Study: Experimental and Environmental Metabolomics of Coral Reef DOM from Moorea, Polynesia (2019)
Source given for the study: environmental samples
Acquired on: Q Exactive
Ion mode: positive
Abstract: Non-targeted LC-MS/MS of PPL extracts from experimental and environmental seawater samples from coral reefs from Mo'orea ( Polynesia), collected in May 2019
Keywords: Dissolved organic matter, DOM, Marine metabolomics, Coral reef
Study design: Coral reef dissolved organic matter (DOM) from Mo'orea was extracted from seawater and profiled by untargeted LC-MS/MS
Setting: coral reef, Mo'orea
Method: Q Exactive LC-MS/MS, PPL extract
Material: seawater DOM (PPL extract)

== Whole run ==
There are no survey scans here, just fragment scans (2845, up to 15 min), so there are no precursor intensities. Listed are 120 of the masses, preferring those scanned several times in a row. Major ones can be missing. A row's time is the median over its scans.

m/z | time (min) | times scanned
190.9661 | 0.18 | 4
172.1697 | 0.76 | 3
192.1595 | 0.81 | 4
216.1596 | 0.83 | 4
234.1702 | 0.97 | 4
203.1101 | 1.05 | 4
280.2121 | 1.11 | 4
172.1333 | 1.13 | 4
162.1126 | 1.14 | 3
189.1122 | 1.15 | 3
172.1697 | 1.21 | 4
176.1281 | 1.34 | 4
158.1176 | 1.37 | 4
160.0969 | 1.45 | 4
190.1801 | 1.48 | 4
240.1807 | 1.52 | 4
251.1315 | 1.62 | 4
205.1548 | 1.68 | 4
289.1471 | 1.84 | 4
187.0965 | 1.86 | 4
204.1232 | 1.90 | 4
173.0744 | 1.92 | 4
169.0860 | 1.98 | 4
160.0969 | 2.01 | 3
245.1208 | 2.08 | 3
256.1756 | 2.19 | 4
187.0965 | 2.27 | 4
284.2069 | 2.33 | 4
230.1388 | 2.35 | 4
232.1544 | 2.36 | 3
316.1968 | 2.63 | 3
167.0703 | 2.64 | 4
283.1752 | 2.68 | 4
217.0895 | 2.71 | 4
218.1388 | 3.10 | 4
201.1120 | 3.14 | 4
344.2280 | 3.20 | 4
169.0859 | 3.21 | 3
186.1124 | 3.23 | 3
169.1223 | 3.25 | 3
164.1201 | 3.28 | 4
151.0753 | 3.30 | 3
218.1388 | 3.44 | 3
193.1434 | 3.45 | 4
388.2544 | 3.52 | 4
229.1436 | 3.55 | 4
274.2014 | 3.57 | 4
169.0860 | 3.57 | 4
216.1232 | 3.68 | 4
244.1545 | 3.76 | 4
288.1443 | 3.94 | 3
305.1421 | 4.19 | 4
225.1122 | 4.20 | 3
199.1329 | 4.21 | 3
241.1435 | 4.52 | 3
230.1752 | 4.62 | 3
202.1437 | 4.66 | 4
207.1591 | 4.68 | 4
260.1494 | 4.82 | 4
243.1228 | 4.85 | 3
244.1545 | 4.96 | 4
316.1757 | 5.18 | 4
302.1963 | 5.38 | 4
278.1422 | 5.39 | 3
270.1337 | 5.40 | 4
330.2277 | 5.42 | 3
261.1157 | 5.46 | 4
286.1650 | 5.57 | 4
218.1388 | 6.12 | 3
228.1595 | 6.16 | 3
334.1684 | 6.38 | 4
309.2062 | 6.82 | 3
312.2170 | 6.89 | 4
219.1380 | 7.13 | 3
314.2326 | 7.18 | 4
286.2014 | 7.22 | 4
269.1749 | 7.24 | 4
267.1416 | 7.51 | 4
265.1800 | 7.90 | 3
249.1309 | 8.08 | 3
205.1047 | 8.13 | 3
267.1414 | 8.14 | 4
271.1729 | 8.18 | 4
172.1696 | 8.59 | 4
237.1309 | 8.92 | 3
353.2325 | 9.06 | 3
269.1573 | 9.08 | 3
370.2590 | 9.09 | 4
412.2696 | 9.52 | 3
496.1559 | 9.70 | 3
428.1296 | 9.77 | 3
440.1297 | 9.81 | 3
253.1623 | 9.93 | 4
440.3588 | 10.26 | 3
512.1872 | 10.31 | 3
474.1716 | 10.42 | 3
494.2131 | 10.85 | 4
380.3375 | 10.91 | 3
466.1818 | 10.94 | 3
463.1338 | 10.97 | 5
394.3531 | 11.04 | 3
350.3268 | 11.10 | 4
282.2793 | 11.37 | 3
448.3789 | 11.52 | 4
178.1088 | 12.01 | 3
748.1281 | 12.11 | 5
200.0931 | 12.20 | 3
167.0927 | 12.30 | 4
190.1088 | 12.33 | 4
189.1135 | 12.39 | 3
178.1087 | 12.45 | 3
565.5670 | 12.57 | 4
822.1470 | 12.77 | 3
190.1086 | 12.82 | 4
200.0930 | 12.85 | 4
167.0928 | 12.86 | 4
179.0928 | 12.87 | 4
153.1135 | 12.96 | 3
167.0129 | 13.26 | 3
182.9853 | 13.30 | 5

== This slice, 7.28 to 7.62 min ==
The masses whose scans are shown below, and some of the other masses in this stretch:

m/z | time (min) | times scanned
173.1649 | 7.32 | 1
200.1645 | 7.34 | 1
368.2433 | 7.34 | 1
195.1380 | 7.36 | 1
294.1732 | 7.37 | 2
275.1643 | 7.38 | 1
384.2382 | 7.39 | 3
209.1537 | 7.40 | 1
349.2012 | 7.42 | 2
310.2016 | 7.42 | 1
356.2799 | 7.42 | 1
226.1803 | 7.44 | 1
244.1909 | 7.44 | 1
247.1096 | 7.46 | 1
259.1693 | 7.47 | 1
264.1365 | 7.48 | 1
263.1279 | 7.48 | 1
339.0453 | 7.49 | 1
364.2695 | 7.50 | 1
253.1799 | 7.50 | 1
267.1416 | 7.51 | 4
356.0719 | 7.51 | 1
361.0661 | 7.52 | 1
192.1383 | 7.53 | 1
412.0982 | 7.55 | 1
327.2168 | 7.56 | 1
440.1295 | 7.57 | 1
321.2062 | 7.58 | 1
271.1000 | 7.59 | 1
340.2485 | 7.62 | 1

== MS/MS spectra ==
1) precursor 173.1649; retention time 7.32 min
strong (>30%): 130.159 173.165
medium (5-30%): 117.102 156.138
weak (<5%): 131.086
Ion C9H21N2O+, likely [M+H]+ of C9H20N2O; structure open. Class: Organic carbonic acids and derivatives.
Candidates for C9H20N2O [M+H]+, with the chance of each: 1,1-dibutylurea, CCCCN(CCCC)C(N)=O (0.46) | none of these (0.54)
Fragment ions: 117.102 C5H13N2O+ (loss of C4H8) | 130.159 C8H20N+ (loss of HNCO) | 156.138 C9H18NO+ (loss of NH3) | 173.165 C9H21N2O+ (precursor)

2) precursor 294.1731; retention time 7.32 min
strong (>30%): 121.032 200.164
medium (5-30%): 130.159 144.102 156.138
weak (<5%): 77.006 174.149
Ion C13H28NO4S+, likely [M+H]+ of C13H27NO4S; structure open.
Fragment ions: 77.006 C2H5OS+ | 121.032 C4H9O2S+ (loss of C9H19NO2) | 130.159 C8H20N+ (loss of C5H8O4S) | 144.102 C7H14NO2+ (loss of C6H14O2S) | 156.138 C9H18NO+ (loss of C4H10O3S) | 174.149 C9H20NO2+ (loss of C4H8O2S) | 200.164 C11H22NO2+ (loss of C2H6O2S)

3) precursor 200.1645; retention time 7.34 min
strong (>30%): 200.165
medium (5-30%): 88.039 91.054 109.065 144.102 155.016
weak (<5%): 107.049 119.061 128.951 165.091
Composition C11H22NO2+; not identified further.
Fragment ions: 88.039 C3H6NO2+ (loss of C8H16) | 91.054 C7H7+ | 107.049 C7H7O+ | 109.065 C7H9O+ | 144.102 C7H14NO2+ (loss of C4H8) | 200.165 C11H22NO2+ (precursor)

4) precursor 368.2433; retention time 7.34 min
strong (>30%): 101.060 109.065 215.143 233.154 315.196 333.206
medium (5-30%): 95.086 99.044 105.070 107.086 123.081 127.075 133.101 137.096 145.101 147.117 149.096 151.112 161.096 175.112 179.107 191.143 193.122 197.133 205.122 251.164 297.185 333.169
Ion C20H34NO5+, likely [M+NH4]+ of C20H30O5; structure open.
Fragment ions: 95.086 C7H11+ | 99.044 C5H7O2+ | 101.060 C5H9O2+ | 105.070 C8H9+ | 107.086 C8H11+ | 109.065 C7H9O+ | 127.075 C7H11O2+ | 137.096 C9H13O+ | 147.117 C11H15+ | 151.112 C10H15O+ | 161.096 C11H13O+ | 175.112 C12H15O+ (loss of C8H19NO4) | 179.107 C11H15O2+ (loss of C9H19NO3) | 191.143 C13H19O+ (loss of C7H15NO4) | 193.122 C12H17O2+ (loss of C8H17NO3) | 197.133 C15H17+ | 205.122 C13H17O2+ (loss of C7H17NO3) | 233.154 C15H21O2+ (loss of C5H13NO3) | 251.164 C15H23O3+ (loss of C5H11NO2) | 297.185 C20H25O2+ | 315.196 C20H27O3+ (loss of 2 H2O + NH3) | 333.206 C20H29O4+ (loss of H2O + NH3)

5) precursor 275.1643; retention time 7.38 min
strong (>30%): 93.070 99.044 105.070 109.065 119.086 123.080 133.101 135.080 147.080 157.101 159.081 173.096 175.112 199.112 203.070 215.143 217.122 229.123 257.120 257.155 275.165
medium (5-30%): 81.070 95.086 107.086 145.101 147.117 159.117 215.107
Ion C17H23O3+, likely [M+H]+ of C17H22O3; structure open.
Fragment ions: 81.070 C6H9+ (loss of C11H14O3) | 93.070 C7H9+ (loss of C10H14O3) | 95.086 C7H11+ (loss of C10H12O3) | 99.044 C5H7O2+ (loss of C12H16O) | 105.070 C8H9+ (loss of C9H14O3) | 107.086 C8H11+ (loss of C9H12O3) | 109.065 C7H9O+ (loss of C10H14O2) | 119.086 C9H11+ (loss of C8H12O3) | 147.080 C10H11O+ (loss of C7H12O2) | 147.117 C11H15+ (loss of C6H8O3) | 157.101 C12H13+ (loss of C5H10O3) | 159.081 C11H11O+ (loss of C6H12O2) | 159.117 C12H15+ (loss of C5H8O3) | 173.096 C12H13O+ (loss of C5H10O2) | 175.112 C12H15O+ (loss of C5H8O2) | 199.112 C14H15O+ (loss of C3H8O2) | 203.070 C12H11O3+ (loss of C5H12) | 215.107 C14H15O2+ (loss of C3H8O) | 215.143 C15H19O+ (loss of C2H4O2) | 217.122 C14H17O2+ (loss of C3H6O) | 229.123 C15H17O2+ (loss of C2H6O) | 257.155 C17H21O2+ (loss of H2O) | 275.165 C17H23O3+ (precursor)

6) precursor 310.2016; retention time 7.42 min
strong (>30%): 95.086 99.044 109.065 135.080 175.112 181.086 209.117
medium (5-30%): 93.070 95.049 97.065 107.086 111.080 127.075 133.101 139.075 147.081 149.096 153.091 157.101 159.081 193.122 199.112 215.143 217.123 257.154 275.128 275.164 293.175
Composition C17H28NO4+; not identified further.
Fragment ions: 93.070 C7H9+ | 95.049 C6H7O+ | 95.086 C7H11+ | 97.065 C6H9O+ | 99.044 C5H7O2+ | 107.086 C8H11+ | 109.065 C7H9O+ | 111.080 C7H11O+ (loss of C10H17NO3) | 127.075 C7H11O2+ (loss of C10H17NO2) | 139.075 C8H11O2+ (loss of C9H17NO2) | 147.081 C10H11O+ (loss of C7H17NO3) | 153.091 C9H13O2+ (loss of C8H15NO2) | 157.101 C12H13+ | 159.081 C11H11O+ | 175.112 C12H15O+ (loss of C5H13NO3) | 181.086 C10H13O3+ (loss of C7H15NO) | 193.122 C12H17O2+ (loss of C5H11NO2) | 199.112 C14H15O+ | 209.117 C12H17O3+ (loss of C5H11NO) | 215.143 C15H19O+ | 217.123 C14H17O2+ | 257.154 C17H21O2+ (loss of 2 H2O + NH3) | 275.164 C17H23O3+ (loss of H2O + NH3) | 293.175 C17H25O4+ (loss of NH3)

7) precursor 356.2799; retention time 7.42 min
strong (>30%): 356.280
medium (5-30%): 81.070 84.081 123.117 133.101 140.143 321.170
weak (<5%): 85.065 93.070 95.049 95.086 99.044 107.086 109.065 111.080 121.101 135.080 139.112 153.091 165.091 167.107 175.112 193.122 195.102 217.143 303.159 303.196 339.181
Best ion formula, uncertain: C20H38NO4+.
Fragment ions: 81.070 C6H9+ | 84.081 C5H10N+ | 85.065 C5H9O+ | 93.070 C7H9+ | 95.049 C6H7O+ | 95.086 C7H11+ | 99.044 C5H7O2+ | 107.086 C8H11+ | 109.065 C7H9O+ | 111.080 C7H11O+ | 123.117 C9H15+ | 139.112 C9H15O+ | 140.143 C9H18N+ | 153.091 C9H13O2+ | 165.091 C10H13O2+ | 167.107 C10H15O2+ (loss of C10H23NO2) | 175.112 C12H15O+ | 193.122 C12H17O2+ | 195.102 C11H15O3+ | 217.143 C11H21O4+ (loss of C9H17N) | 356.280 C20H38NO4+ (precursor)

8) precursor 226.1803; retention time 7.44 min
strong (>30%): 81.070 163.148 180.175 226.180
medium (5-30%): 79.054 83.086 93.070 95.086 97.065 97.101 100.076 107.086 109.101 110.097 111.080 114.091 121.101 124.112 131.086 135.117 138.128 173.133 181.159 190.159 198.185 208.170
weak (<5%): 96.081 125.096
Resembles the [M+H-H2O]+ spectrum of Brassylic acid (O=C(O)CCCCCCCCCCCC(=O)O, m/z 227.1642); the precursor differs by +HN -O. That gives C13H24NO2+. Suggests O replaced by NH (such as acid to amide). The scaffold is a hypothesis.
Fragment ions: 79.054 C6H7+ (loss of C7H17NO2) | 81.070 C6H9+ (loss of C7H15NO2) | 83.086 C6H11+ (loss of C7H13NO2) | 93.070 C7H9+ (loss of C6H15NO2) | 95.086 C7H11+ (loss of C6H13NO2) | 96.081 C6H10N+ (loss of C7H14O2) | 97.065 C6H9O+ (loss of C7H15NO) | 97.101 C7H13+ (loss of C6H11NO2) | 100.076 C5H10NO+ (loss of C8H14O) | 107.086 C8H11+ (loss of C5H13NO2) | 109.101 C8H13+ (loss of C5H11NO2) | 110.097 C7H12N+ (loss of C6H12O2) | 111.080 C7H11O+ (loss of C6H13NO) | 114.091 C6H12NO+ (loss of C7H12O) | 124.112 C8H14N+ (loss of C5H10O2) | 125.096 C8H13O+ (loss of C5H11NO) | 131.086 C10H11+ | 135.117 C10H15+ (loss of C3H9NO2) | 138.128 C9H16N+ (loss of C4H8O2) | 163.148 C12H19+ (loss of CH5NO2) | 173.133 C13H17+ (loss of 2 H2O + NH3) | 180.175 C12H22N+ (loss of CH2O2) | 181.159 C12H21O+ (loss of CH3NO) | 190.159 C13H20N+ (loss of 2 H2O) | 208.170 C13H22NO+ (loss of H2O) | 226.180 C13H24NO2+ (precursor)

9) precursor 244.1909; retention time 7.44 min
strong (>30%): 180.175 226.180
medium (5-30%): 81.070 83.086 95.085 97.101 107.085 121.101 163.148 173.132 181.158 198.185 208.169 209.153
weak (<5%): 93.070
Ion C13H26NO3+, likely [M+H]+ of C13H25NO3; structure open.
Candidates for C13H25NO3 [M+H]+, with the chance of each: 13-amino-13-oxotridecanoic acid, NC(=O)CCCCCCCCCCCC(=O)O (in silico) (0.21) | none of these (0.79)
Fragment ions: 81.070 C6H9+ (loss of C7H17NO3) | 83.086 C6H11+ (loss of C7H15NO3) | 93.070 C7H9+ | 95.085 C7H11+ (loss of C6H15NO3) | 97.101 C7H13+ (loss of C6H13NO3) | 107.085 C8H11+ | 163.148 C12H19+ | 173.132 C13H17+ | 180.175 C12H22N+ (loss of CH2O2 + H2O) | 181.158 C12H21O+ (loss of CH5NO2) | 198.185 C12H24NO+ (loss of CH2O2) | 208.169 C13H22NO+ (loss of 2 H2O) | 209.153 C13H21O2+ (loss of H2O + NH3) | 226.180 C13H24NO2+ (loss of H2O)

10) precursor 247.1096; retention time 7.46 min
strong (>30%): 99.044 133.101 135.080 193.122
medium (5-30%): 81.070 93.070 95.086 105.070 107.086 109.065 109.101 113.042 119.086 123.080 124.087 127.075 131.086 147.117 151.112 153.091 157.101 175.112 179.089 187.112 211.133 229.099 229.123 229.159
Best ion formula, uncertain: C13H20KO2+. Another ion of the same compound would help confirm this.
Fragment ions: 81.070 C6H9+ (loss of C7H11KO2) | 93.070 C7H9+ (loss of C6H11KO2) | 95.086 C7H11+ (loss of C6H9KO2) | 99.044 C5H7O2+ (loss of C8H13K) | 105.070 C8H9+ (loss of C5H11KO2) | 107.086 C8H11+ (loss of C5H9KO2) | 109.065 C7H9O+ (loss of C6H11KO) | 109.101 C8H13+ (loss of C5H7KO2) | 119.086 C9H11+ (loss of C4H9KO2) | 127.075 C7H11O2+ (loss of C6H9K) | 131.086 C10H11+ | 147.117 C11H15+ (loss of C2H5KO2) | 151.112 C10H15O+ (loss of C3H5KO) | 153.091 C9H13O2+ (loss of C4H7K) | 157.101 C12H13+ | 175.112 C12H15O+ | 193.122 C12H17O2+ (loss of CH3K) | 229.099 C13H18KO+ (loss of H2O)

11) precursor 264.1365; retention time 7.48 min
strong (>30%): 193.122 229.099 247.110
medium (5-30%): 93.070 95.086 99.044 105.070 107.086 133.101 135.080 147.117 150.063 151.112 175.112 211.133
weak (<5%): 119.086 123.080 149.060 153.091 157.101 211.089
Best ion formula, uncertain: C13H23KNO2+. Another ion of the same compound would help confirm this.
Fragment ions: 93.070 C7H9+ (loss of C6H14KNO2) | 95.086 C7H11+ (loss of C6H12KNO2) | 99.044 C5H7O2+ (loss of C8H16KN) | 105.070 C8H9+ | 107.086 C8H11+ (loss of C5H12KNO2) | 119.086 C9H11+ | 147.117 C11H15+ | 151.112 C10H15O+ (loss of C3H8KNO) | 153.091 C9H13O2+ (loss of C4H10KN) | 157.101 C12H13+ | 175.112 C12H15O+ | 193.122 C12H17O2+ | 211.089 C13H16K+ (loss of 2 H2O + NH3) | 229.099 C13H18KO+ (loss of H2O + NH3) | 247.110 C13H20KO2+ (loss of NH3)

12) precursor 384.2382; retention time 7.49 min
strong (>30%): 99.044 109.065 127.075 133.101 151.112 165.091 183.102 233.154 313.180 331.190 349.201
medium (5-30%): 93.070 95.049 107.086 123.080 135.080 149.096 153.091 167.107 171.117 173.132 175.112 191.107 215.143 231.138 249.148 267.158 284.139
Ion C20H34NO6+, likely [M+NH4]+ of C20H30O6; structure open.
Fragment ions: 93.070 C7H9+ | 95.049 C6H7O+ | 99.044 C5H7O2+ | 107.086 C8H11+ | 109.065 C7H9O+ | 127.075 C7H11O2+ | 151.112 C10H15O+ | 153.091 C9H13O2+ | 165.091 C10H13O2+ | 167.107 C10H15O2+ | 171.117 C13H15+ | 173.132 C13H17+ | 175.112 C12H15O+ | 183.102 C10H15O3+ | 191.107 C12H15O2+ (loss of C8H19NO4) | 233.154 C15H21O2+ (loss of C5H13NO4) | 249.148 C15H21O3+ (loss of C5H13NO3) | 267.158 C15H23O4+ (loss of C5H11NO2) | 313.180 C20H25O3+ | 331.190 C20H27O4+ (loss of 2 H2O + NH3) | 349.201 C20H29O5+ (loss of H2O + NH3)

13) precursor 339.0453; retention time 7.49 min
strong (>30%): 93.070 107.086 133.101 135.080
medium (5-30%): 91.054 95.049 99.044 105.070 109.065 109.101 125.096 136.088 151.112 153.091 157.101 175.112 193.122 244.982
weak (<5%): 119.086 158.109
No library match. Formula candidates: C16H16ClO4S+ 0.41; C13H16BrN4O2+ 0.38. Fragments with one fitting formula: 125.096 C8H13O+, 109.101 C8H13+, 109.065 C7H9O+, 107.086 C8H11+, 105.070 C8H9+, 99.044 C5H7O2+, 95.049 C6H7O+, 93.070 C7H9+, 91.054 C7H7+.

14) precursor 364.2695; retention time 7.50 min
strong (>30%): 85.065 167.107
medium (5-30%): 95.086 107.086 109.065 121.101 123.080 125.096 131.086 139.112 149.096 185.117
Ion C18H38NO6+, likely [M+NH4]+ of C18H34O6; structure open.
Fragment ions: 85.065 C5H9O+ | 95.086 C7H11+ | 107.086 C8H11+ | 109.065 C7H9O+ | 125.096 C8H13O+ | 131.086 C10H11+ | 139.112 C9H15O+ | 167.107 C10H15O2+ | 185.117 C10H17O3+

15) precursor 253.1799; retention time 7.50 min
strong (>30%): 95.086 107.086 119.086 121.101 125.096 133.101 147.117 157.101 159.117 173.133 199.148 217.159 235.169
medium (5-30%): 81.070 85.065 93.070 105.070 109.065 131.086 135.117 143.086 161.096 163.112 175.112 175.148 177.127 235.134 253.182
Ion C15H25O3+, likely [M+H]+ of C15H24O3; structure open.
Fragment ions: 81.070 C6H9+ (loss of C9H16O3) | 85.065 C5H9O+ (loss of C10H16O2) | 93.070 C7H9+ (loss of C8H16O3) | 95.086 C7H11+ (loss of C8H14O3) | 105.070 C8H9+ (loss of C7H16O3) | 107.086 C8H11+ (loss of C7H14O3) | 109.065 C7H9O+ (loss of C8H16O2) | 119.086 C9H11+ (loss of C6H14O3) | 125.096 C8H13O+ (loss of C7H12O2) | 131.086 C10H11+ | 135.117 C10H15+ (loss of C5H10O3) | 147.117 C11H15+ (loss of C4H10O3) | 157.101 C12H13+ | 159.117 C12H15+ | 163.112 C11H15O+ (loss of C4H10O2) | 173.133 C13H17+ | 175.112 C12H15O+ | 175.148 C13H19+ (loss of C2H6O3) | 177.127 C12H17O+ (loss of C3H8O2) | 199.148 C15H19+ (loss of 3 H2O) | 217.159 C15H21O+ (loss of 2 H2O) | 235.169 C15H23O2+ (loss of H2O) | 253.182 C15H25O3+ (precursor)

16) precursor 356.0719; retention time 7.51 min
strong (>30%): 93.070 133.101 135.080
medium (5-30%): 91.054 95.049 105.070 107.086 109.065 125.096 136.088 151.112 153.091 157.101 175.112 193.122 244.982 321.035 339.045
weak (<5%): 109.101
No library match. Formula candidates: C16H19ClNO4S+ 0.44. Precursor loses H2O + NH3 to 321.035. Fragments with one fitting formula: 151.112 C10H15O+, 125.096 C8H13O+, 109.065 C7H9O+, 107.086 C8H11+, 105.070 C8H9+, 95.049 C6H7O+, 93.070 C7H9+, 91.054 C7H7+.

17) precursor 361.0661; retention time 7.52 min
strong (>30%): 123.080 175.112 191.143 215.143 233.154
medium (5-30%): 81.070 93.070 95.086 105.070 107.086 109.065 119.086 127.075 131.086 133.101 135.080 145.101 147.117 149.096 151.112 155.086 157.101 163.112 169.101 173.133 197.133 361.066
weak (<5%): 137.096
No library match. No formula scored well. Fragments with one fitting formula: 157.101 C12H13+, 155.086 C12H11+, 151.112 C10H15O+, 147.117 C11H15+, 131.086 C10H11+, 127.075 C7H11O2+, 119.086 C9H11+, 109.065 C7H9O+, 107.086 C8H11+, 105.070 C8H9+, 95.086 C7H11+, 93.070 C7H9+, 81.070 C6H9+.

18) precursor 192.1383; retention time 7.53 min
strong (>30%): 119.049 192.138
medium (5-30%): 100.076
Best structure, with high confidence: DEET, CCN(CC)C(=O)c1cccc(C)c1 (C12H17NO, [M+H]+).
Candidates for C12H17NO [M+H]+, with the chance of each: DEET, CCN(CC)C(=O)c1cccc(C)c1 (0.94) | none of these (0.06)
Fragment ions: 100.076 C5H10NO+ from *C(=O)N(CC)CC | 119.049 C8H7O+ from *C(=O)c1cccc(C)c1 | 192.138 C12H18NO+ (precursor)

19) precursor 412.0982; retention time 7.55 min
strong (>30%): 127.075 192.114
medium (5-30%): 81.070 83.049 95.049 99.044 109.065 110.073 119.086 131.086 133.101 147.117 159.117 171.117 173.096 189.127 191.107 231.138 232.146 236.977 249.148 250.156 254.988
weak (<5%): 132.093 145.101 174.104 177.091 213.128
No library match. Formula candidates: C12H24NNaO11P+ 0.18; C19H23ClNO5S+ 0.10. Fragments with one fitting formula: 171.117 C13H15+, 159.117 C12H15+, 147.117 C11H15+, 131.086 C10H11+, 127.075 C7H11O2+, 119.086 C9H11+, 109.065 C7H9O+, 99.044 C5H7O2+, 95.049 C6H7O+, 83.049 C5H7O+, 81.070 C6H9+.

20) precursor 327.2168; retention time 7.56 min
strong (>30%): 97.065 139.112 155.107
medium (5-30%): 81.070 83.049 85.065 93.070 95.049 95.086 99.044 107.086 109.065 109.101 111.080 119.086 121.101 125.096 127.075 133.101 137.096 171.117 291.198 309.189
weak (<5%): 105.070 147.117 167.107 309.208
Composition C18H31O5+; not identified further.
Fragment ions: 81.070 C6H9+ | 83.049 C5H7O+ | 85.065 C5H9O+ | 93.070 C7H9+ | 95.049 C6H7O+ | 95.086 C7H11+ | 97.065 C6H9O+ | 99.044 C5H7O2+ | 105.070 C8H9+ | 107.086 C8H11+ | 109.065 C7H9O+ | 109.101 C8H13+ | 111.080 C7H11O+ | 119.086 C9H11+ | 125.096 C8H13O+ | 127.075 C7H11O2+ | 137.096 C9H13O+ (loss of C9H18O4) | 139.112 C9H15O+ (loss of C9H16O4) | 147.117 C11H15+ (loss of C7H16O5) | 155.107 C9H15O2+ (loss of C9H16O3) | 167.107 C10H15O2+ (loss of C8H16O3) | 171.117 C13H15+

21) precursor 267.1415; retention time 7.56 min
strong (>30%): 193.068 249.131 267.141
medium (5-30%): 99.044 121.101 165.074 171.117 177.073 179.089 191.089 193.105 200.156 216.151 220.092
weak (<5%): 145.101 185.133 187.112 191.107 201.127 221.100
Composition C15H23O2S+; not identified further.
Fragment ions: 99.044 C5H7O2+ (loss of C10H16S) | 165.074 C10H13S+ (loss of C5H10O2) | 171.117 C13H15+ | 177.073 C11H13S+ (loss of C4H10O2) | 179.089 C11H15S+ (loss of C4H8O2) | 185.133 C14H17+ | 187.112 C13H15O+ | 191.089 C12H15S+ (loss of C3H8O2) | 191.107 C12H15O2+ (loss of C3H8S) | 193.068 C11H13OS+ (loss of C4H10O) | 193.105 C12H17S+ (loss of C3H6O2) | 200.156 C15H20+• | 201.127 C14H17O+ | 216.151 C15H20O+• | 221.100 C13H17OS+ (loss of C2H6O) | 249.131 C15H21OS+ (loss of H2O) | 267.141 C15H23O2S+ (precursor)

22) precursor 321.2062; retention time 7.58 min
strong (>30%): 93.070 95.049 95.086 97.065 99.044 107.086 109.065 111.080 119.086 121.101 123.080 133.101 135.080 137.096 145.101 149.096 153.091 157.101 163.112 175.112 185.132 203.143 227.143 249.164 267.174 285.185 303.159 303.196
Ion C19H29O4+, likely [M+H]+ of C19H28O4; structure open.
Fragment ions: 93.070 C7H9+ | 95.049 C6H7O+ | 95.086 C7H11+ | 97.065 C6H9O+ | 99.044 C5H7O2+ | 107.086 C8H11+ | 109.065 C7H9O+ | 111.080 C7H11O+ | 119.086 C9H11+ | 137.096 C9H13O+ (loss of C10H16O3) | 153.091 C9H13O2+ (loss of C10H16O2) | 157.101 C12H13+ (loss of C7H16O4) | 163.112 C11H15O+ (loss of C8H14O3) | 175.112 C12H15O+ (loss of C7H14O3) | 185.132 C14H17+ (loss of C5H12O4) | 203.143 C14H19O+ (loss of C5H10O3) | 227.143 C16H19O+ | 249.164 C19H21+ | 267.174 C19H23O+ (loss of 3 H2O) | 285.185 C19H25O2+ (loss of 2 H2O) | 303.196 C19H27O3+ (loss of H2O)

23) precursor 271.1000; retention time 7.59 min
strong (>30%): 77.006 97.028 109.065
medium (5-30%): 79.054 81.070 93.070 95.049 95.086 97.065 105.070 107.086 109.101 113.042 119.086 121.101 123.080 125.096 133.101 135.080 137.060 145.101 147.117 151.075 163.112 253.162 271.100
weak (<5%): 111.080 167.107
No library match. Formula candidates: C13H19O4S+ 0.87. Top candidate: [M+H]+ of C13H18O4S. If C13H19O4S+: fragment formulas: 167.107 C10H15O2+, 163.112 C11H15O+, 151.075 C9H11O2+, 147.117 C11H15+, 137.060 C8H9O2+, 125.096 C8H13O+, 119.086 C9H11+, 113.042 C6H9S+, 111.080 C7H11O+, 109.101 C8H13+, 109.065 C7H9O+, 107.086 C8H11+, 105.070 C8H9+, 97.065 C6H9O+, 97.028 C5H5O2+, 95.086 C7H11+, 95.049 C6H7O+, 93.070 C7H9+, 81.070 C6H9+, 79.054 C6H7+, 77.006 C2H5OS+.

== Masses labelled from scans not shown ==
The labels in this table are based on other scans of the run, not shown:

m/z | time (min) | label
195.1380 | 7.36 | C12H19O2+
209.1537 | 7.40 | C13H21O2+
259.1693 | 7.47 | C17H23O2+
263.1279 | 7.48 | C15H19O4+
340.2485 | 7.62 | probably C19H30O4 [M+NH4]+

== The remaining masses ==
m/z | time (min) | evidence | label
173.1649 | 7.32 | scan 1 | probably C9H20N2O [M+H]+
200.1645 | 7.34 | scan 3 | C11H22NO2+
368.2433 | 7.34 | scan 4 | probably C20H30O5 [M+NH4]+
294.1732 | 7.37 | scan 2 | probably C13H27NO4S [M+H]+
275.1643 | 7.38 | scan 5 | probably C17H22O3 [M+H]+
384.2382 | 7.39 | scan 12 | probably C20H30O6 [M+NH4]+
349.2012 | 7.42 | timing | probably [M+H-H2O]+ of the molecule that gives 384.2382 (C20H30O6)
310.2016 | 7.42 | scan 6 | C17H28NO4+
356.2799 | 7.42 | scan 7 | tentatively C20H38NO4+
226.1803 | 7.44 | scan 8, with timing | probably [M+H-H2O]+ of the molecule that gives 244.1909 (C13H25NO3)
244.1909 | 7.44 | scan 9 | probably C13H25NO3 [M+H]+
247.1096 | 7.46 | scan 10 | tentatively C13H20KO2+
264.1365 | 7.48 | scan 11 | tentatively C13H23KNO2+
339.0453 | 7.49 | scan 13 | unassigned
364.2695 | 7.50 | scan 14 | probably C18H34O6 [M+NH4]+
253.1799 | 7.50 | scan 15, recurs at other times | probably C15H24O3 [M+H]+ (perhaps background, or a peak's tail)
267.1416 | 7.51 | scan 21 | C15H23O2S+
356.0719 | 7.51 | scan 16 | unassigned
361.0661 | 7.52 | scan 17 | unassigned
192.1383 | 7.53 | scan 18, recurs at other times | DEET, C12H17NO [M+H]+ (perhaps background, or a peak's tail)
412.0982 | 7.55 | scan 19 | unassigned
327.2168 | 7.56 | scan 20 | C18H31O5+
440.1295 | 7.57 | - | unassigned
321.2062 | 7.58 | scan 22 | probably C19H28O4 [M+H]+
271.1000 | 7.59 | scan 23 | unassigned

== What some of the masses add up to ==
- At 7.39 min, 2 masses probably come from one molecule, C20H30O6: 384.2382 [M+NH4]+ and 349.2012 [M+H-H2O]+.
- At 7.44 min, 2 masses probably come from one molecule, C13H25NO3: 244.1909 [M+H]+ and 226.1803 [M+H-H2O]+.